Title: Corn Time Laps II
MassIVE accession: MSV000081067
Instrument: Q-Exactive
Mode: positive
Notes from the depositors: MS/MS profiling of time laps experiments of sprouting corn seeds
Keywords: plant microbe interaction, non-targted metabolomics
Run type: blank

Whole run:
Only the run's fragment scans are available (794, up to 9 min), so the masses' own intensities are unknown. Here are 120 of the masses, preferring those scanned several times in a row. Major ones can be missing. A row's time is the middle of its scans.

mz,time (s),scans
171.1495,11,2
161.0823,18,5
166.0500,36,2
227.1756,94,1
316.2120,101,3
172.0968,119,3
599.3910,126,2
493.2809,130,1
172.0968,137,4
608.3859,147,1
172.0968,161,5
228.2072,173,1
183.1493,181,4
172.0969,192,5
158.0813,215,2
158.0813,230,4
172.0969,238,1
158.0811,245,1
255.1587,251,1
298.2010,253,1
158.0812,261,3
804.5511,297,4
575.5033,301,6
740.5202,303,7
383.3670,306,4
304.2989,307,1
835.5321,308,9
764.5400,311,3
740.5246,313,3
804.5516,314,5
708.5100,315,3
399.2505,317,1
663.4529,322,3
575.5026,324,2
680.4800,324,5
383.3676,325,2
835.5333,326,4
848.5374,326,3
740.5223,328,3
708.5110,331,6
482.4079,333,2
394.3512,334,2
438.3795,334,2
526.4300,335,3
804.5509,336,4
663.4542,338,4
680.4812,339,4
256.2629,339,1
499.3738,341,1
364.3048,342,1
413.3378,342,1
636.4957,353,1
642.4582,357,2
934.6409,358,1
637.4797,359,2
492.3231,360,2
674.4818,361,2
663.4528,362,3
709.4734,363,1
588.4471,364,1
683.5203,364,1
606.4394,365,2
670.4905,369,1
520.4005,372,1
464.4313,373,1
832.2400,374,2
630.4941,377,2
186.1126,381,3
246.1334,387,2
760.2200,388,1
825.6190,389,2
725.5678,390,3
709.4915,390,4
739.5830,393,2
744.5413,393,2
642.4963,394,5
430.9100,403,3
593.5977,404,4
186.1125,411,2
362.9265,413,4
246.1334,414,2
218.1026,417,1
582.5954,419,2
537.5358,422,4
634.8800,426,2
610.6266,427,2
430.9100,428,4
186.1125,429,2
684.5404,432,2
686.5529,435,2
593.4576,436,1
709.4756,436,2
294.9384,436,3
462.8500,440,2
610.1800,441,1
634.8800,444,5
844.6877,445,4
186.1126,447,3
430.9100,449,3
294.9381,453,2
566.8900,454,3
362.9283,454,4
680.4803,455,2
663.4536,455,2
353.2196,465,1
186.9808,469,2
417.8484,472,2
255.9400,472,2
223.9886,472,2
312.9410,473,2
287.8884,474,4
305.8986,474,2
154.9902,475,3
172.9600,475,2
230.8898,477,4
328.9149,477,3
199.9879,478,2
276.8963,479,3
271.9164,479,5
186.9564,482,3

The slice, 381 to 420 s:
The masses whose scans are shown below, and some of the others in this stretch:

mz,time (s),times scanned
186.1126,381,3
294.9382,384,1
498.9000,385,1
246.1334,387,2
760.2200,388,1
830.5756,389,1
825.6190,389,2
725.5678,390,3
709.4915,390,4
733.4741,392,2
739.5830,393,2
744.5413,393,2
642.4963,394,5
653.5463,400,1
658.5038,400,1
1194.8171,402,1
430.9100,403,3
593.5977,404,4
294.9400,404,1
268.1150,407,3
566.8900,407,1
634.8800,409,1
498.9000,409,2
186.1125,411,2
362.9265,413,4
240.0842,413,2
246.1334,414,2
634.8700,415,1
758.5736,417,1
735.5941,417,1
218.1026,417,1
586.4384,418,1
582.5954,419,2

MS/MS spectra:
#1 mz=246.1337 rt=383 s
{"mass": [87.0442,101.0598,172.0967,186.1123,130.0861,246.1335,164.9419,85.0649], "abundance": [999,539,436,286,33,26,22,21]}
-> Likely formula C11H19NO5 ([M+H]+, ion C11H20NO5+). Confidence 0.90. Class: Carboxylic acids and derivatives.
Ranked candidates for C11H19NO5 [M+H]+: CCC(=O)OCCN(CCOC(C)=O)C(C)=O (in silico), p=0.14; CCC(=O)N(CCOC(C)=O)CCOC(C)=O (in silico), p=0.05; something else, p=0.81
Assigned peaks: 246.1335: C11H20NO5+ precursor; 186.1123: C9H16NO3+ (loss of C2H4O2); 172.0967: C8H14NO3+ (loss of C3H6O2); 101.0598: C5H9O2+; 87.0442: C4H7O2+

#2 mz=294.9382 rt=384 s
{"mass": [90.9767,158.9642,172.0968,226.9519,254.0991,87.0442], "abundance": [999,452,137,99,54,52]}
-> Likely salt cluster ion. Confidence 0.80.

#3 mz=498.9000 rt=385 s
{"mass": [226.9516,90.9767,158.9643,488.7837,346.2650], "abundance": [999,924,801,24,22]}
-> Likely salt cluster ion. Confidence 0.96.

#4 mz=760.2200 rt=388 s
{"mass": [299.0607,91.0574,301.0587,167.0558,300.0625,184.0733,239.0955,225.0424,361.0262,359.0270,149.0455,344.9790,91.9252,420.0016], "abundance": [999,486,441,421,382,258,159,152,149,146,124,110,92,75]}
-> Likely siloxane background ion. Confidence 0.95.

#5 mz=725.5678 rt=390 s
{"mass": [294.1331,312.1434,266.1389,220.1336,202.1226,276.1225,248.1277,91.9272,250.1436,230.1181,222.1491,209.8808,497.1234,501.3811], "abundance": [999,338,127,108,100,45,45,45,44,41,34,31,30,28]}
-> Formula candidates: C41H77N2O8+, score 0.28.

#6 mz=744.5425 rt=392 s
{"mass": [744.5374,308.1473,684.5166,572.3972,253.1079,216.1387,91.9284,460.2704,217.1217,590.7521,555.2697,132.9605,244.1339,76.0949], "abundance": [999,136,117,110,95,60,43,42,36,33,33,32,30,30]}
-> Formula candidates: C44H74NO8+, score 0.45.

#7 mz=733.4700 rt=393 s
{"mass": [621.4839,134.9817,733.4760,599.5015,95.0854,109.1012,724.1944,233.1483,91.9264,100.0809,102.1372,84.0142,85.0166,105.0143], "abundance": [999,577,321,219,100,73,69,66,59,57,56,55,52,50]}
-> Ion formula probably C40H69NaO8P+. The selected precursor is its M+2 isotope peak. Confidence 0.65.

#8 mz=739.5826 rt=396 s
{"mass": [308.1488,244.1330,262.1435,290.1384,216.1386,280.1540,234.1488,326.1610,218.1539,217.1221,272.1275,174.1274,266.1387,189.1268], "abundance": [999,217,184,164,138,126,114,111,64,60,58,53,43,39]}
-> Formula candidates: C42H79N2O8+, score 0.22. By mass alone: 174.1274 C12H16N+.

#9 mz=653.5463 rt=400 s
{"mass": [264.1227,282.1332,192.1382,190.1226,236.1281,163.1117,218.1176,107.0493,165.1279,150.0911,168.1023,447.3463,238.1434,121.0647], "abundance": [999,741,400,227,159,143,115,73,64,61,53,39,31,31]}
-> Formula candidates: C38H73N2O6+, score 0.26. By mass alone: 165.1279 C11H17O+.

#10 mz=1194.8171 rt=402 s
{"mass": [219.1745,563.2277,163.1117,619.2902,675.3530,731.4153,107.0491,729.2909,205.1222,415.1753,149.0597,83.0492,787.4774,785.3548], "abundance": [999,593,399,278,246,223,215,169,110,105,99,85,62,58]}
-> Likely Antioxidant 1010, CC(C)(C)c1cc(CCC(=O)OCC(COC(=O)CCc2cc(C(C)(C)C)c(O)c(C(C)(C)C)c2)(COC(=O)CCc2cc(C(C)(C)C)c(O)c(C(C)(C)C)c2)COC(=O)CCc2cc(C(C)(C)C)c(O)c(C(C)(C)C)c2)cc(C(C)(C)C)c1O (C73H108O12, [M+NH4]+). Confidence 0.85.
Ranked candidates for C73H108O12 [M+NH4]+: Antioxidant 1010, CC(C)(C)c1cc(CCC(=O)OCC(COC(=O)CCc2cc(C(C)(C)C)c(O)c(C(C)(C)C)c2)(COC(=O)CCc2cc(C(C)(C)C)c(O)c(C(C)(C)C)c2)COC(=O)CCc2cc(C(C)(C)C)c(O)c(C(C)(C)C)c2)cc(C(C)(C)C)c1O, p=0.85; something else, p=0.15
Assigned peaks: 787.4774: C48H67O9+; 785.3548: C45H53O12+; 731.4153: C44H59O9+; 729.2909: C41H45O12+; 675.3530: C40H51O9+; 415.1753: C23H27O7+; 219.1745: C15H23O+; 205.1222: C13H17O2+; 163.1117: C11H15O+; 149.0597: C9H9O2+; 107.0491: C7H7O+ hydroxybenzyl; 83.0492: C5H7O+

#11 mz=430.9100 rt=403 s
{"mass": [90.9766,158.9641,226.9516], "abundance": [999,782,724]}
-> Likely salt cluster ion. Confidence 0.80.

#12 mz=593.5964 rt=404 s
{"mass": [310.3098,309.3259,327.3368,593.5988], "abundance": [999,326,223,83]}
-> Likely CCCCCCCCCCCCCCCCCC(=O)NCCNC(=O)CCCCCCCCCCCCCCCCC or a close isomer (C38H76N2O2, [M+H]+). Confidence 0.75. Class: Fatty Acyls.
Assigned peaks: 593.5988: C38H77N2O2+ precursor; 327.3368: C20H43N2O+; 310.3098: C20H40NO+; 309.3259: C20H41N2+

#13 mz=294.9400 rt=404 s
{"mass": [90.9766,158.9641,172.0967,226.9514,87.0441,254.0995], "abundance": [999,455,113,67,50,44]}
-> Likely salt cluster ion. Confidence 0.80.

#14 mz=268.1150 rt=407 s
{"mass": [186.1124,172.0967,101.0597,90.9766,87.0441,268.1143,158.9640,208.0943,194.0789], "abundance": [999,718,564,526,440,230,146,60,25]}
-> Likely formula C11H19NO5 ([M+Na]+, ion C11H19NNaO5+). Confidence 0.82. Class: Carboxylic acids and derivatives. This ion alone may not settle the call.
Assigned peaks: 268.1143: C11H19NNaO5+ precursor; 208.0943: C9H15NNaO3+ (loss of C2H4O2); 186.1124: C9H16NO3+ (loss of C2H3NaO2); 172.0967: C8H14NO3+ (loss of C3H5NaO2); 101.0597: C5H9O2+; 87.0441: C4H7O2+

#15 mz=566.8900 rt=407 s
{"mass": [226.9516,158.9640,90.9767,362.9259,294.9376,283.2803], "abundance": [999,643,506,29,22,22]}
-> Likely salt cluster ion. Confidence 0.80.

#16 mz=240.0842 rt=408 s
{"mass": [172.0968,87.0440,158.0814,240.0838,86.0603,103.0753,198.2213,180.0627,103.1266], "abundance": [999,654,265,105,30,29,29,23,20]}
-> Likely formula C9H15NO5 ([M+Na]+, ion C9H15NNaO5+). Confidence 0.88. Class: Carboxylic acids and derivatives. This ion alone may not settle the call.
Assigned peaks: 240.0838: C9H15NNaO5+ precursor; 172.0968: C8H14NO3+ (loss of CHNaO2); 158.0814: C7H12NO3+ (loss of C2H3NaO2); 87.0440: C4H7O2+

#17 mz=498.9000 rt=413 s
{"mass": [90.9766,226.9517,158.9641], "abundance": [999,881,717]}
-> Likely salt cluster ion. Confidence 0.96.

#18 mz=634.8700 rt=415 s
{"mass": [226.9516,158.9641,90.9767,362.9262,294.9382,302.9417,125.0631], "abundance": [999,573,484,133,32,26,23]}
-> Likely inorganic or metal-containing ion. Confidence 0.80.

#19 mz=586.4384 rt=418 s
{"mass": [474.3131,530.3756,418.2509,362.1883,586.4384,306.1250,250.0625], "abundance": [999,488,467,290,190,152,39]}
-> Likely formula C36H60NO3P ([M+H]+, ion C36H61NO3P+). Confidence 0.82. Class: Benzene and substituted derivatives.
Ranked candidates for C36H60NO3P [M+H]+: CCCCN(CCCC)P(=O)(Oc1ccc(C(C)(C)C)cc1C(C)(C)C)Oc1ccc(C(C)(C)C)cc1C(C)(C)C (in silico), p=0.11; CC(C)(C)c1cc(C(C)(C)C)c(OP(N)(=O)Oc2c(C(C)(C)C)cc(C(C)(C)C)cc2C(C)(C)C)c(C(C)(C)C)c1 (in silico), p=0.03; something else, p=0.86
Assigned peaks: 586.4384: C36H61NO3P+ precursor; 530.3756: C32H53NO3P+ (loss of C4H8); 474.3131: C28H45NO3P+; 418.2509: C24H37NO3P+; 362.1883: C20H29NO3P+; 306.1250: C16H21NO3P+

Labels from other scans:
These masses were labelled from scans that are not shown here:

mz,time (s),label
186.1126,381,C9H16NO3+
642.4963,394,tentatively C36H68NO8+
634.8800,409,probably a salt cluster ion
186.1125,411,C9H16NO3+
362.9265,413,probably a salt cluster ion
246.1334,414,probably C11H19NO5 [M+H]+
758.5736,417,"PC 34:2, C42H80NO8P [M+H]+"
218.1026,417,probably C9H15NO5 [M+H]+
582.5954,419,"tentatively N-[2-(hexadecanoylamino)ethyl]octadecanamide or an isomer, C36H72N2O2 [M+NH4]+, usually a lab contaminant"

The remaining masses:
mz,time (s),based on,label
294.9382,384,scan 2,probably a salt cluster ion
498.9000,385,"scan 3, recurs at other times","probably a salt cluster ion (perhaps background, or a peak's tail)"
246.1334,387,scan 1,probably C11H19NO5 [M+H]+
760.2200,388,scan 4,probably a siloxane background ion
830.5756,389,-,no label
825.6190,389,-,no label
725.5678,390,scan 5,no label
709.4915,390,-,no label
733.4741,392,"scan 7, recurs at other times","perhaps an isotope peak of C40H69NaO8P+ (perhaps background, or a peak's tail)"
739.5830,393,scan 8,no label
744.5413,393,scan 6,no label
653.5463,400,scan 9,no label
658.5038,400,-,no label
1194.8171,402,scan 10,"likely Antioxidant 1010, C73H108O12 [M+NH4]+, usually a lab contaminant"
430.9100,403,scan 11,probably a salt cluster ion
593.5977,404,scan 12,"likely CCCCCCCCCCCCCCCCCC(=O)NCCNC(=O)CCCCCCCCCCCCCCCCC or an isomer, C38H76N2O2 [M+H]+, usually a lab contaminant"
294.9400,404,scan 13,probably a salt cluster ion
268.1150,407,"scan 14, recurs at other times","probably C11H19NO5 [M+Na]+ (perhaps background, or a peak's tail)"
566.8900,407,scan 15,probably a salt cluster ion
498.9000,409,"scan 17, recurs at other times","probably a salt cluster ion (perhaps background, or a peak's tail)"
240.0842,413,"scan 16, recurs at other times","probably C9H15NO5 [M+Na]+ (perhaps background, or a peak's tail)"
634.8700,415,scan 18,probably an inorganic or metal-containing ion
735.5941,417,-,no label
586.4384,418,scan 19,probably C36H60NO3P [M+H]+